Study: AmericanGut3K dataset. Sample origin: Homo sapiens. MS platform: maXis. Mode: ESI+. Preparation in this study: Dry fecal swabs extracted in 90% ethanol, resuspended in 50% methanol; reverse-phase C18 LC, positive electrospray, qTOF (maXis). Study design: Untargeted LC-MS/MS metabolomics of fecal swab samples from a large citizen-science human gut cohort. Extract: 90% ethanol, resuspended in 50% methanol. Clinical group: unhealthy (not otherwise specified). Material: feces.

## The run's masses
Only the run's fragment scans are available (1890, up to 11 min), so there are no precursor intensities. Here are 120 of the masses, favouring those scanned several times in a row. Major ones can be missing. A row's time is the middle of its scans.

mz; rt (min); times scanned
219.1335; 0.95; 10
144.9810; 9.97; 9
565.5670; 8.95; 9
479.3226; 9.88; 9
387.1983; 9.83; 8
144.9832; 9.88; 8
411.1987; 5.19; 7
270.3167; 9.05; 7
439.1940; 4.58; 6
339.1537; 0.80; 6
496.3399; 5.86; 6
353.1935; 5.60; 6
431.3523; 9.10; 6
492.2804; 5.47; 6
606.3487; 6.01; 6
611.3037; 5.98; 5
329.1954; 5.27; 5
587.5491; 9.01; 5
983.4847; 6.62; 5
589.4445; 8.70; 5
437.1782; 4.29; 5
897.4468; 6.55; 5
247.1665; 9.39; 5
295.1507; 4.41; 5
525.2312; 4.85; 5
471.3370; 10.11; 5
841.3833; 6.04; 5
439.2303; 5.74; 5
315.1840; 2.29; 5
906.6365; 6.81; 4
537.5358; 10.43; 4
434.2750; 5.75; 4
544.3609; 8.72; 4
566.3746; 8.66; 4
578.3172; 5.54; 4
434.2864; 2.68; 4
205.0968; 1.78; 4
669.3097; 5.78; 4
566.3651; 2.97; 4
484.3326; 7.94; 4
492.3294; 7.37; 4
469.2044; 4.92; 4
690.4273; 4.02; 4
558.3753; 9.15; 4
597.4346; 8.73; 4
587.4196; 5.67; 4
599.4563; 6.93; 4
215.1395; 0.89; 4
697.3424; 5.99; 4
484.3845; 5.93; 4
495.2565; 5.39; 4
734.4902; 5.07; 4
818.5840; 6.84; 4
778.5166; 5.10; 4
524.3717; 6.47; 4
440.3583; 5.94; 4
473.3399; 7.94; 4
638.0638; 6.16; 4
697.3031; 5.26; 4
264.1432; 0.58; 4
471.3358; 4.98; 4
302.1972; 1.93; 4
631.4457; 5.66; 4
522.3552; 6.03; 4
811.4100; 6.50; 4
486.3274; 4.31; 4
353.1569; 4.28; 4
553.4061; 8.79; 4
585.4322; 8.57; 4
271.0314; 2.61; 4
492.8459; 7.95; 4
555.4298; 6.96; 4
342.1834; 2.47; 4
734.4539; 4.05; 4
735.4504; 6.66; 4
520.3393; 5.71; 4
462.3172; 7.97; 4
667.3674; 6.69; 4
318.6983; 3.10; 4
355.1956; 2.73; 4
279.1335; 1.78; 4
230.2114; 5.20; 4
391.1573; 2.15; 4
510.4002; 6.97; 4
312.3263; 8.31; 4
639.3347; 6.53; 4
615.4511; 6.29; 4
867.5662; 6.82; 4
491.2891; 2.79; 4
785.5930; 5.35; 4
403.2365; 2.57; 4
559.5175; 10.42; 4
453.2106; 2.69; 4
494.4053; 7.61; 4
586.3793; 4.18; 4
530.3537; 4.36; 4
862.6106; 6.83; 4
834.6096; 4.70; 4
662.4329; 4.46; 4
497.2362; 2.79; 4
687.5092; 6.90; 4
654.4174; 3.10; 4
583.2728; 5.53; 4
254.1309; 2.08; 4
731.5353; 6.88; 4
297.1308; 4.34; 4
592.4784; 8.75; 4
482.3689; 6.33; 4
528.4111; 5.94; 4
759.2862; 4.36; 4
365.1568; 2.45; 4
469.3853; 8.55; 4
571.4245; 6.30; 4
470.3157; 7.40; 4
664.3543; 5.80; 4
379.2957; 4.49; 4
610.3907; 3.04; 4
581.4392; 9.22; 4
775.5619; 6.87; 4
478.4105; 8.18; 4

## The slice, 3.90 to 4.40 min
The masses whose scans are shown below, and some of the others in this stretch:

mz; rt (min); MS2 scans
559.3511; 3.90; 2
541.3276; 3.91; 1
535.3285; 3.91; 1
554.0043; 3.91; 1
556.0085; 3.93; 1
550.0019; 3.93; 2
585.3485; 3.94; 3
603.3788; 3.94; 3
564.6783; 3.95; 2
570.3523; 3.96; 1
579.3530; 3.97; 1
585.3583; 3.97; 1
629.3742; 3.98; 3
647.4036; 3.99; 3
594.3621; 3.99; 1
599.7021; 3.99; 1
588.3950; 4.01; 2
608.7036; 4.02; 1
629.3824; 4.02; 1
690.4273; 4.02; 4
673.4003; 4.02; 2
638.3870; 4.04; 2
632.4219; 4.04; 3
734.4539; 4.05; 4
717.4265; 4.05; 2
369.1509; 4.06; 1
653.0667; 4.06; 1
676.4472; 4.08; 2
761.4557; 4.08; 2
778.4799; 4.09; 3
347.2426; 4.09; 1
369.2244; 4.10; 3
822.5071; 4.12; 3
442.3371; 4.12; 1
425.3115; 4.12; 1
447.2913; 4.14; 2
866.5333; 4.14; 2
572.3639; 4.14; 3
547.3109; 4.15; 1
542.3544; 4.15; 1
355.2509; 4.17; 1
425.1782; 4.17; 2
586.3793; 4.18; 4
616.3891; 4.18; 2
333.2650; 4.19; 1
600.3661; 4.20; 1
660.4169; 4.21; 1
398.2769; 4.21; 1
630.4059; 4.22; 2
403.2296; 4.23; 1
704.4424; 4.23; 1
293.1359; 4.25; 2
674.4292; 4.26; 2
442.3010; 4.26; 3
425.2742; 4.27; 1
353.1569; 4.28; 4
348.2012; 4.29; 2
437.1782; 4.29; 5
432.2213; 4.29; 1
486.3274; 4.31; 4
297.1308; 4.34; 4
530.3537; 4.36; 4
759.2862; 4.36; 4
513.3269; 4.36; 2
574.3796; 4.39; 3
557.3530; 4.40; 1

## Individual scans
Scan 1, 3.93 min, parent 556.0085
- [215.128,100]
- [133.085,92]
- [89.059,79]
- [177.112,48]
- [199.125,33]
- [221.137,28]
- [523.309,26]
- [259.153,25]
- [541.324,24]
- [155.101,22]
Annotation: Low-mass fragments fit 89.059 C4H9O2+. Often a marker: 89.059 (polyethylene glycol unit); isomers are possible. No formula scored well. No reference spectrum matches.

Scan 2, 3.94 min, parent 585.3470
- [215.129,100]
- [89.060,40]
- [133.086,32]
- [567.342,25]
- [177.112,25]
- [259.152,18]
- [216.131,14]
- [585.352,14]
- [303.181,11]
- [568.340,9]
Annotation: Best ion formula, uncertain: C27H53O13+. A better scan would help confirm this.

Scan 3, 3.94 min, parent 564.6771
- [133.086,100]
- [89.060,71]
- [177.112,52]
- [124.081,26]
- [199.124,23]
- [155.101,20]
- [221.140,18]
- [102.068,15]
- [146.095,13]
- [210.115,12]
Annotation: Low-mass fragments fit 89.060 C4H9O2+. Often a marker: 89.060 (polyethylene glycol unit); isomers are possible. No formula scored well. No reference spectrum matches.

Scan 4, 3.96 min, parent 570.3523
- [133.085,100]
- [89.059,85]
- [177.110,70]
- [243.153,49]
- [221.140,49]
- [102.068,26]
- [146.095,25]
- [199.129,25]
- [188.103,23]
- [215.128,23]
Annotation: Low-mass fragments fit 89.059 C4H9O2+. Often a marker: 89.059 (polyethylene glycol unit); isomers are possible. No formula scored well. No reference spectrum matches.

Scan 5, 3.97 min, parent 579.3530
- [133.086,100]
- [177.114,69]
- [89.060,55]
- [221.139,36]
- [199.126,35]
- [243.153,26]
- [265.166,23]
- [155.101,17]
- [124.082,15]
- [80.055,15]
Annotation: Best ion formula, uncertain: C32H51O9+. A better scan would help confirm this.

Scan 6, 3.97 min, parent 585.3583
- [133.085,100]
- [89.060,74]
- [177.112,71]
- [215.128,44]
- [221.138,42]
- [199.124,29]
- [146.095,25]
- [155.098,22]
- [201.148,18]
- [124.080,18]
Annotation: No formula scored well. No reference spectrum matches.

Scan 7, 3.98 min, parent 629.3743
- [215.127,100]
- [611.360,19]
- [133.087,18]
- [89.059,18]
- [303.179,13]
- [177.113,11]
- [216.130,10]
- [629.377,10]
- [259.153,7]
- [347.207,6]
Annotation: Likely formula C29H56O14 ([M+H]+, ion C29H57O14+). (p = 0.95).
Chance of each structure for C29H56O14 [M+H]+:
O=C(O)CCCCCCCC(=O)OCCOCCOCCOCCOCCOCCOCCOCCOCCOCCO (in silico), p=0.20
something else, p=0.80
Peak formulas, by exact mass:
89.059 = C4H9O2+
215.127 = C11H19O4+
259.153 = C13H23O5+
303.179 = C15H27O6+
347.207 = C17H31O7+
611.360 = C29H55O13+ (loss of H2O)
629.377 = precursor

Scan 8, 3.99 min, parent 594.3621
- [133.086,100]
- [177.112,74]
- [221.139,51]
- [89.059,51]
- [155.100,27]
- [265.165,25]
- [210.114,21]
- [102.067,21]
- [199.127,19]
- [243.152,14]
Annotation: Low-mass fragments fit 89.059 C4H9O2+. Often a marker: 89.059 (polyethylene glycol unit); isomers are possible. No formula scored well. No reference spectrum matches.

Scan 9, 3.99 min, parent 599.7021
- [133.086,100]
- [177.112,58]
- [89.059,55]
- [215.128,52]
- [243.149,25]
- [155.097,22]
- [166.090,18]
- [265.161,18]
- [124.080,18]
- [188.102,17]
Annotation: Low-mass fragments fit 89.059 C4H9O2+. Often a marker: 89.059 (polyethylene glycol unit); isomers are possible. No formula scored well. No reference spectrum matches.

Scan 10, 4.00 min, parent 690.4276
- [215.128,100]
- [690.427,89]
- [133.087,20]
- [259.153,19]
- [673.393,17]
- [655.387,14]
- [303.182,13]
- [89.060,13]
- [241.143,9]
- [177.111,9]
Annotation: Likely formula C31H60O15 ([M+NH4]+, ion C31H64NO15+). (p = 0.92).
Chance of each structure for C31H60O15 [M+NH4]+:
O=C(O)CCCCCCCC(=O)OCCOCCOCCOCCOCCOCCOCCOCCOCCOCCOCCO (in silico), p=0.19
something else, p=0.81
Peak formulas, by exact mass:
89.060 = C4H9O2+
215.128 = C11H19O4+
241.143 = C13H21O4+
259.153 = C13H23O5+
303.182 = C18H25NO3+•
655.387 = C31H59O14+ (loss of H2O + NH3)
690.427 = precursor

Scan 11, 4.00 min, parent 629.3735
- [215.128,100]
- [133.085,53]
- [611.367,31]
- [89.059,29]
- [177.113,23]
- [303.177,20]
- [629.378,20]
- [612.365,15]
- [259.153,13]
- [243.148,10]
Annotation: Likely formula C29H56O14 ([M+H]+, ion C29H57O14+). A better scan would help confirm this. (p = 0.74).
Chance of each structure for C29H56O14 [M+H]+:
C#CCOCCOCCOCCOCCOCCOCCOCCOCCOCCOCCOCCOCCOCCO, p=0.27
something else, p=0.73
Peak formulas, by exact mass:
89.059 = C4H9O2+
215.128 = C11H19O4+
259.153 = C13H23O5+
629.378 = precursor

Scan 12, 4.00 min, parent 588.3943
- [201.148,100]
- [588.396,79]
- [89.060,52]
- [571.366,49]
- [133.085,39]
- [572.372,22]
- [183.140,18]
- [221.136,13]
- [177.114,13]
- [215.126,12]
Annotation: Best ion formula, uncertain: C27H58NO12+. (p = 0.81).
Peak formulas, by exact mass:
89.060 = C4H9O2+
201.148 = C11H21O3+
571.366 = C27H55O12+ (loss of NH3)
588.396 = precursor

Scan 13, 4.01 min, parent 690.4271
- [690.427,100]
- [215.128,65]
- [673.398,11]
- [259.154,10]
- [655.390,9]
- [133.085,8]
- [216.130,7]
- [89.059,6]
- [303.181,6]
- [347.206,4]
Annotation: Likely formula C31H60O15 ([M+NH4]+, ion C31H64NO15+). (p = 0.92).
Chance of each structure for C31H60O15 [M+NH4]+:
O=C(O)CCCCCCCC(=O)OCCOCCOCCOCCOCCOCCOCCOCCOCCOCCOCCO (in silico), p=0.19
something else, p=0.81
Peak formulas, by exact mass:
89.059 = C4H9O2+
215.128 = C11H19O4+
259.154 = C13H23O5+
303.181 = C15H27O6+
347.206 = C17H31O7+
655.390 = C31H59O14+ (loss of H2O + NH3)
673.398 = C31H61O15+ (loss of NH3)
690.427 = precursor

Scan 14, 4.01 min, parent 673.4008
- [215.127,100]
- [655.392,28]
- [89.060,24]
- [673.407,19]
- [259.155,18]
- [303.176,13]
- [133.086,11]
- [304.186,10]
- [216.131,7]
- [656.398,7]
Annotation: Appears at about the same time as scan 10, and together they fit one molecule, C31H60O15, as [M+NH4]+ there and [M+H]+ here. The ion is then C31H61O15+.
Chance of each structure for C31H60O15 [M+H]+:
O=C(O)CCCCCCCC(=O)OCCOCCOCCOCCOCCOCCOCCOCCOCCOCCOCCO (in silico), p=0.22
something else, p=0.78
Peak formulas, by exact mass:
89.060 = C4H9O2+
215.127 = C11H19O4+
655.392 = C31H59O14+ (loss of H2O)
673.407 = precursor

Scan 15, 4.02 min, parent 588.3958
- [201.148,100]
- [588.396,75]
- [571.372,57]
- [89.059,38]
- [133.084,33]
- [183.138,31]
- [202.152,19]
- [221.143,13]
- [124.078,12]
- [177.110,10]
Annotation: Composition C27H58NO12+; not identified further. (p = 0.97).
Peak formulas, by exact mass:
89.059 = C4H9O2+
183.138 = C11H19O2+
201.148 = C11H21O3+
588.396 = precursor

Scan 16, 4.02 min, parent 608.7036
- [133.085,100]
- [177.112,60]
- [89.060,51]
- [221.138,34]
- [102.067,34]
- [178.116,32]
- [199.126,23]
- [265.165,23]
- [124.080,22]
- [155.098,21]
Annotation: Low-mass fragments fit 89.060 C4H9O2+. Often a marker: 89.060 (polyethylene glycol unit); isomers are possible. No formula scored well. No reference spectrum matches.

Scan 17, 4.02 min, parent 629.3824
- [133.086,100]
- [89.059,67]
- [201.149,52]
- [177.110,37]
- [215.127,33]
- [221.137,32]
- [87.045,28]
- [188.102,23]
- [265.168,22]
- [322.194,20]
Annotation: Low-mass fragments fit 89.059 C4H9O2+. Often a marker: 89.059 (polyethylene glycol unit); isomers are possible. No formula scored well. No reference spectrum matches.

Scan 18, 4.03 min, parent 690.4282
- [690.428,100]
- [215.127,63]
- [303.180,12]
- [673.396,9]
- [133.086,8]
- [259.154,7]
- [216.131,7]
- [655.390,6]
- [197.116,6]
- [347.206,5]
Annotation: Likely formula C31H60O15 ([M+NH4]+, ion C31H64NO15+). (p = 0.93).
Chance of each structure for C31H60O15 [M+NH4]+:
O=C(O)CCCCCCCC(=O)OCCOCCOCCOCCOCCOCCOCCOCCOCCOCCOCCO (in silico), p=0.19
something else, p=0.81
Peak formulas, by exact mass:
197.116 = C11H17O3+
215.127 = C11H19O4+
259.154 = C13H23O5+
303.180 = C15H27O6+
347.206 = C17H31O7+
655.390 = C31H59O14+ (loss of H2O + NH3)
673.396 = C31H61O15+ (loss of NH3)
690.428 = precursor

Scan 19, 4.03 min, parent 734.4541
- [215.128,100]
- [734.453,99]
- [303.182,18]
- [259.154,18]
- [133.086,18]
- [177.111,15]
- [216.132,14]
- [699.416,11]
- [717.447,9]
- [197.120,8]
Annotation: Likely formula C33H64O16 ([M+NH4]+, ion C33H68NO16+). (p = 0.90).
Chance of each structure for C33H64O16 [M+NH4]+:
O=C(O)CCCCCCCC(=O)OCCOCCOCCOCCOCCOCCOCCOCCOCCOCCOCCOCCO (in silico), p=0.19
something else, p=0.81
Peak formulas, by exact mass:
215.128 = C11H19O4+
259.154 = C13H23O5+
303.182 = C18H25NO3+•
699.416 = C33H63O15+ (loss of H2O + NH3)
734.453 = precursor

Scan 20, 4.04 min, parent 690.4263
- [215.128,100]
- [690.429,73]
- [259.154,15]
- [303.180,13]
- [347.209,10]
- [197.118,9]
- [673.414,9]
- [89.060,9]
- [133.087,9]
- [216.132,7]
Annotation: Likely formula C31H60O15 ([M+NH4]+, ion C31H64NO15+). (p = 0.90).
Chance of each structure for C31H60O15 [M+NH4]+:
O=C(O)CCCCCCCC(=O)OCCOCCOCCOCCOCCOCCOCCOCCOCCOCCOCCO (in silico), p=0.19
something else, p=0.81
Peak formulas, by exact mass:
89.060 = C4H9O2+
197.118 = C11H17O3+
215.128 = C11H19O4+
259.154 = C13H23O5+
303.180 = C15H27O6+
347.209 = C20H29NO4+•
690.429 = precursor

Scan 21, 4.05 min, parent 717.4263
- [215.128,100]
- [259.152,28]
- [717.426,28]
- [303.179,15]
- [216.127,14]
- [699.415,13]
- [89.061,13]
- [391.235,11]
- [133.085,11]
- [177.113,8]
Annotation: Elutes with scan 19, and together they fit one molecule, C33H64O16, as [M+NH4]+ there and [M+H]+ here. So this ion is probably C33H65O16+.
Chance of each structure for C33H64O16 [M+H]+:
O=C(O)CCCCCCCC(=O)OCCOCCOCCOCCOCCOCCOCCOCCOCCOCCOCCOCCO (in silico), p=0.07
O=C(CCCCCCCC(=O)OCCOCCOCCOCCOCCOCCO)OCCOCCOCCOCCOCCOCCO (in silico), p=0.03
something else, p=0.90
Peak formulas, by exact mass:
215.128 = C11H19O4+
303.179 = C15H27O6+
699.415 = C33H63O15+ (loss of H2O)
717.426 = precursor

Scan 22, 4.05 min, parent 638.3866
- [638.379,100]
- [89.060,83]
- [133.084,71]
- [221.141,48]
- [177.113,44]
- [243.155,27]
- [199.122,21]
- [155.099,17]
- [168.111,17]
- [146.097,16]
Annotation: Low-mass fragments fit 146.097 C10H12N+, 89.060 C4H9O2+. Often a marker: 89.060 (polyethylene glycol unit); isomers are possible. No formula scored well. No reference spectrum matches.

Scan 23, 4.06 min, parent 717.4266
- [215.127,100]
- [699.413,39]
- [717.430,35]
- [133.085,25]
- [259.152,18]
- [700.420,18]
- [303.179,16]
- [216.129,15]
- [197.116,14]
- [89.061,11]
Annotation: Elutes with scan 19, and the two masses fit one molecule, C33H64O16, as [M+NH4]+ there and [M+H]+ here. So this ion is probably C33H65O16+.
Chance of each structure for C33H64O16 [M+H]+:
O=C(O)CCCCCCCC(=O)OCCOCCOCCOCCOCCOCCOCCOCCOCCOCCOCCOCCO (in silico), p=0.21
something else, p=0.79
Peak formulas, by exact mass:
197.116 = C11H17O3+
215.127 = C11H19O4+
303.179 = C15H27O6+
699.413 = C33H63O15+ (loss of H2O)
717.430 = precursor

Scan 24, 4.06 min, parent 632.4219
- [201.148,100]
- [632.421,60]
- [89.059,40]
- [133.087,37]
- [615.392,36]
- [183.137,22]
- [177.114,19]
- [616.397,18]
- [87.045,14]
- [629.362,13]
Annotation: Composition C29H62NO13+; not identified further. (p = 0.91).
Peak formulas, by exact mass:
89.059 = C4H9O2+
183.137 = C11H19O2+
201.148 = C11H21O3+
615.392 = C29H59O13+ (loss of NH3)
632.421 = precursor

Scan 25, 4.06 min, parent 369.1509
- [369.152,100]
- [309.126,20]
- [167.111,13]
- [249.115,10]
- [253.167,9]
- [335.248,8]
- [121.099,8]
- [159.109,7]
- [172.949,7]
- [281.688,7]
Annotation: Best ion formula, uncertain: C16H26NaO8+. A better scan would help confirm this.

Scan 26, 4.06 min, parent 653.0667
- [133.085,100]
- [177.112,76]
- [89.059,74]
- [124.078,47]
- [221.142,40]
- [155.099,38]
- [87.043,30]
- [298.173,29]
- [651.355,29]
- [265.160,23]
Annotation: Low-mass fragments fit 89.059 C4H9O2+, 87.043 C4H7O2+. Often a marker: 89.059 (polyethylene glycol unit); isomers are possible. No formula scored well. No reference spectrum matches.

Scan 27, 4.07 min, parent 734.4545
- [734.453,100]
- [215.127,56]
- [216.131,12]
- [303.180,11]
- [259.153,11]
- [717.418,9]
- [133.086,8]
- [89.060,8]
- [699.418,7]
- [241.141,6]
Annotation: Likely formula C33H64O16 ([M+NH4]+, ion C33H68NO16+). (p = 0.90).
Chance of each structure for C33H64O16 [M+NH4]+:
O=C(O)CCCCCCCC(=O)OCCOCCOCCOCCOCCOCCOCCOCCOCCOCCOCCOCCO (in silico), p=0.19
something else, p=0.81
Peak formulas, by exact mass:
89.060 = C4H9O2+
215.127 = C11H19O4+
259.153 = C13H23O5+
303.180 = C15H27O6+
699.418 = C33H63O15+ (loss of H2O + NH3)
734.453 = precursor

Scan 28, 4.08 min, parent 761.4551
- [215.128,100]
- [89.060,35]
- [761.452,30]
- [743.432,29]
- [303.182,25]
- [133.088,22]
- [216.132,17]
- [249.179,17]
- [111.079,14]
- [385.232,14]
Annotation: Best ion formula, uncertain: C35H69O17+. A better scan would help confirm this.

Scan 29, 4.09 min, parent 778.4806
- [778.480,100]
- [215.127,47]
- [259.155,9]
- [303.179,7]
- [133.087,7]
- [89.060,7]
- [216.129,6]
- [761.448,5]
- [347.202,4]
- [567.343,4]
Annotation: Likely formula C35H68O17 ([M+NH4]+, ion C35H72NO17+). (p = 0.94).
Chance of each structure for C35H68O17 [M+NH4]+:
O=C(O)CCCCCCCC(=O)OCCOCCOCCOCCOCCOCCOCCOCCOCCOCCOCCOCCOCCO (in silico), p=0.20
something else, p=0.80
Peak formulas, by exact mass:
89.060 = C4H9O2+
215.127 = C11H19O4+
259.155 = C16H21NO2+•
303.179 = C15H27O6+
347.202 = C24H27O2+
761.448 = C35H69O17+ (loss of NH3)
778.480 = precursor

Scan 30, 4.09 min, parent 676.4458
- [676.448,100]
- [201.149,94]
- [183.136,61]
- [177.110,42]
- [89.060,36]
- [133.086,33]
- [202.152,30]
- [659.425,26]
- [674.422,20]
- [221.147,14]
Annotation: Best ion formula, uncertain: C31H66NO14+.

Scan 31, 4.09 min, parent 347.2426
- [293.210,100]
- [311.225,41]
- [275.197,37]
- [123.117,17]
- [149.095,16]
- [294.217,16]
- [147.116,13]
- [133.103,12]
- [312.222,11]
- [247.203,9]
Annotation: Likely formula C18H34O6 ([M+H]+, ion C18H35O6+). A better scan would help confirm this. (p = 0.77).
Chance of each structure for C18H34O6 [M+H]+:
Phloionic acid, O=C(O)CCCCCCCC(O)C(O)CCCCCCCC(=O)O, p=0.32
something else, p=0.68
Peak formulas, by exact mass:
123.117 = C9H15+
147.116 = C11H15+
149.095 = C10H13O+
293.210 = C18H29O3+ (loss of 3 H2O)
294.217 = C18H30O3+•

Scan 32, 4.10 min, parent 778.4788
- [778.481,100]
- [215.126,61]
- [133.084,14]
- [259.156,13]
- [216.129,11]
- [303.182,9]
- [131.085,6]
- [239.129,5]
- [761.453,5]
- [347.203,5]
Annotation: Composition C35H72NO17+; not identified further. A better scan would help confirm this. (p = 0.96).
Peak formulas, by exact mass:
131.085 = C10H11+
215.126 = C11H19O4+
259.156 = C16H21NO2+•
303.182 = C18H25NO3+•
761.453 = C35H69O17+ (loss of NH3)
778.481 = precursor

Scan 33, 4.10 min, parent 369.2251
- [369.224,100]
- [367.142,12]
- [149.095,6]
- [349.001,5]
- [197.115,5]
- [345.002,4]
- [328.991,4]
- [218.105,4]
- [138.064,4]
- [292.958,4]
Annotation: Comes out with scan 31, and the two masses fit one molecule, C18H34O6, as [M+H]+ there and [M+Na]+ here. The ion is then C18H34NaO6+.

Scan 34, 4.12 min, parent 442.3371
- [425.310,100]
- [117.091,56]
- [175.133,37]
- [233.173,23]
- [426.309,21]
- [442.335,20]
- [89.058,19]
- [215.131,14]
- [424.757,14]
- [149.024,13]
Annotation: Tentatively PPG (7), CC(O)COC(C)COC(C)COC(C)COC(C)COC(C)COC(C)CO or a related isomer (C21H44O8, [M+NH4]+). (p = 0.58).
Chance of each structure for C21H44O8 [M+NH4]+:
PPG (7), CC(O)COC(C)COC(C)COC(C)COC(C)COC(C)COC(C)CO, p=0.32
CC(O)COCC(C)OCC(C)OCC(C)OCC(C)OCC(C)OCC(C)O, p=0.03
something else, p=0.65
Peak formulas, by exact mass:
117.091 = C6H13O2+
175.133 = C9H19O3+
425.310 = C21H45O8+ (loss of NH3)
442.335 = precursor

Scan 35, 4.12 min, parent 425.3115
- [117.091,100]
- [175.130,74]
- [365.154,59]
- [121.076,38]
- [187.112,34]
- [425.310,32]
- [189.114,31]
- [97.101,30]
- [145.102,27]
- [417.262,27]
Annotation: Appears at about the same time as scan 34, and the two masses fit one molecule, C21H44O8, as [M+NH4]+ there and [M+H]+ here. Likely PPG (7), CC(O)COC(C)COC(C)COC(C)COC(C)COC(C)COC(C)CO (C21H44O8, [M+H]+).

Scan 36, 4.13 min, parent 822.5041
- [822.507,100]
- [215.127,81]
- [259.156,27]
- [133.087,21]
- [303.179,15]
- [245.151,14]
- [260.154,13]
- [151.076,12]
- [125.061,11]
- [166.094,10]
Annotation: Composition C37H76NO18+; not identified further. A better scan would help confirm this. (p = 0.93).
Peak formulas, by exact mass:
151.076 = C9H11O2+
215.127 = C11H19O4+
259.156 = C16H21NO2+•
303.179 = C15H27O6+
822.507 = precursor

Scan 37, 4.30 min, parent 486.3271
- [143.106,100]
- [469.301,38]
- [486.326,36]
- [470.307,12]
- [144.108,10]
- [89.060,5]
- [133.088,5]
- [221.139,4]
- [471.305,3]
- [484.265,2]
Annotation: Likely formula C22H44O10 ([M+NH4]+, ion C22H48NO10+). (p = 0.98).
Chance of each structure for C22H44O10 [M+NH4]+:
CCCCCC(=O)OCCOCCOCCOCCOCCOCCOCCOCCO, p=0.45
something else, p=0.55
Peak formulas, by exact mass:
89.060 = C4H9O2+
143.106 = C8H15O2+
469.301 = C22H45O10+ (loss of NH3)
486.326 = precursor

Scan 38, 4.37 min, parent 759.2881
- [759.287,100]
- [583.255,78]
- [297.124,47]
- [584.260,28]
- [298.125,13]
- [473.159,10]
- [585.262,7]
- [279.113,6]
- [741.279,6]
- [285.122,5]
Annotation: Likely formula C39H42N4O12 ([M+H]+, ion C39H43N4O12+). (p = 0.90).
Peak formulas, by exact mass:
279.113 = C17H15N2O2+
285.122 = C16H17N2O3+
297.124 = C17H17N2O3+
583.255 = C33H35N4O6+
741.279 = C39H41N4O11+ (loss of H2O)
759.287 = precursor

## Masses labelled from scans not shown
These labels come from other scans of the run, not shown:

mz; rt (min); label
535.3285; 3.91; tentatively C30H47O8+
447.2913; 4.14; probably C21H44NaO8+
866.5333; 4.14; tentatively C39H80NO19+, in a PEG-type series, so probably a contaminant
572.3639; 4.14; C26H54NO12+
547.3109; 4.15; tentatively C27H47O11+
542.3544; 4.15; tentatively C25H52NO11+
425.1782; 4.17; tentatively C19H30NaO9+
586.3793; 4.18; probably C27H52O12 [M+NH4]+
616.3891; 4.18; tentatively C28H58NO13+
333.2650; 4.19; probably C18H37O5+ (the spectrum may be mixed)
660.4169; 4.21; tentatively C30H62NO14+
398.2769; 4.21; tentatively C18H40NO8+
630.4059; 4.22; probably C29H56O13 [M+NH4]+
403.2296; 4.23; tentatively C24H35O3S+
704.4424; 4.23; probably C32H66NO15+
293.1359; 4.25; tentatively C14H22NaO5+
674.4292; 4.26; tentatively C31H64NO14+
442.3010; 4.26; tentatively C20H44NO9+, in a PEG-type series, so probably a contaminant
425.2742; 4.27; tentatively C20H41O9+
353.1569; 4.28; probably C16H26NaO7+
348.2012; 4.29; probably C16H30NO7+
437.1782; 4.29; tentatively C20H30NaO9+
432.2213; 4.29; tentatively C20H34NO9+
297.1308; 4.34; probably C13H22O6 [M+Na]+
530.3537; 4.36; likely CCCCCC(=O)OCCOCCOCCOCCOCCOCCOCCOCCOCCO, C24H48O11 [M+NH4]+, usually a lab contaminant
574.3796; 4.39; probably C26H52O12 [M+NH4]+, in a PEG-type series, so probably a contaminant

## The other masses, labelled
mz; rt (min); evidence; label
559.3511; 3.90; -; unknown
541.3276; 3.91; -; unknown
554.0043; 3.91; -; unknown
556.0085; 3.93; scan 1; unknown
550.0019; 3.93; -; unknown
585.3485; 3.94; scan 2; tentatively C27H53O13+, in a PEG-type series, so probably a contaminant
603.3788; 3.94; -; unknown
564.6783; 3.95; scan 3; unknown
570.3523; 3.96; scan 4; unknown
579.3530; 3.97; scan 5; tentatively C32H51O9+
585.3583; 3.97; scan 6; unknown
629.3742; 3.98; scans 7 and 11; probably C29H56O14 [M+H]+, in a PEG-type series, so probably a contaminant
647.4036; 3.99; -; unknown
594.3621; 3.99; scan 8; unknown
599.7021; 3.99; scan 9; unknown
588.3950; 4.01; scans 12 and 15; tentatively C27H58NO12+
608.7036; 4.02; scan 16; unknown
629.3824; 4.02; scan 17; unknown
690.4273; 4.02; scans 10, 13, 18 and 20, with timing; probably [M+NH4]+ of the molecule that gives 673.4003 (C31H60O15), in a PEG-type series, so probably a contaminant
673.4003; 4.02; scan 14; probably C31H60O15 [M+H]+, in a PEG-type series, so probably a contaminant
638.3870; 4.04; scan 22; unknown
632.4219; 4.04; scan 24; C29H62NO13+
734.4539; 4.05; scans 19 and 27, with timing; probably [M+NH4]+ of the molecule that gives 717.4265 (C33H64O16), in a PEG-type series, so probably a contaminant
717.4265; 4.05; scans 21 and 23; probably C33H64O16 [M+H]+, in a PEG-type series, so probably a contaminant
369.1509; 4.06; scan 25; tentatively C16H26NaO8+
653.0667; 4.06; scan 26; unknown
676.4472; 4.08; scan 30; tentatively C31H66NO14+
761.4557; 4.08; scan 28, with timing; probably [M+H]+ of the molecule that gives 778.4799 (C35H68O17), in a PEG-type series, so probably a contaminant
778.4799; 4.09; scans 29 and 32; probably C35H68O17 [M+NH4]+, in a PEG-type series, so probably a contaminant
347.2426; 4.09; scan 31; probably C18H34O6 [M+H]+
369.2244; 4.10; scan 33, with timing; probably [M+Na]+ of the molecule that gives 347.2426 (C18H34O6)
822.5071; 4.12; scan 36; probably C37H76NO18+, in a PEG-type series, so probably a contaminant
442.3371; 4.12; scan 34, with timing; probably [M+NH4]+ of the molecule that gives 425.3115 (likely PPG (7)), usually a lab contaminant
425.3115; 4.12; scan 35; likely PPG (7), C21H44O8 [M+H]+, usually a lab contaminant
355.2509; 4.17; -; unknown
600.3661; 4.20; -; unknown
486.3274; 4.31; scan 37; probably C22H44O10 [M+NH4]+, in a PEG-type series, so probably a contaminant
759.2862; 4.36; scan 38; probably C39H42N4O12 [M+H]+
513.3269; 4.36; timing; probably [M+H]+ of the molecule that gives 530.3537 (likely CCCCCC(=O)OCCOCCOCCOCCOCCOCCOCCOCCOCCO), usually a lab contaminant
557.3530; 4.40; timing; probably [M+H]+ of the molecule that gives 574.3796 (C26H52O12), in a PEG-type series, so probably a contaminant

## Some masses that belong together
- At 4.02 min, 2 masses probably come from one molecule, C31H60O15, in a PEG-type series, so probably a contaminant: 673.4003 [M+H]+ and 690.4273 [M+NH4]+.
- At 4.05 min, 2 masses probably come from one molecule, C33H64O16, in a PEG-type series, so probably a contaminant: 717.4265 [M+H]+ and 734.4539 [M+NH4]+.
- At 4.09 min, 2 masses probably come from one molecule, C35H68O17, in a PEG-type series, so probably a contaminant: 778.4799 [M+NH4]+ and 761.4557 [M+H]+.
- At 4.09 min, 2 masses probably come from one molecule, C18H34O6: 347.2426 [M+H]+ and 369.2244 [M+Na]+.
- At 4.12 min, 2 masses probably come from one molecule, likely PPG (7) (C21H44O8), usually a lab contaminant: 425.3115 [M+H]+ and 442.3371 [M+NH4]+.
- At 4.36 min, 2 masses probably come from one molecule, likely CCCCCC(=O)OCCOCCOCCOCCOCCOCCOCCOCCOCCO (C24H48O11), usually a lab contaminant: 530.3537 [M+NH4]+ and 513.3269 [M+H]+.
- At 4.39 min, 2 masses probably come from one molecule, C26H52O12, in a PEG-type series, so probably a contaminant: 574.3796 [M+NH4]+ and 557.3530 [M+H]+.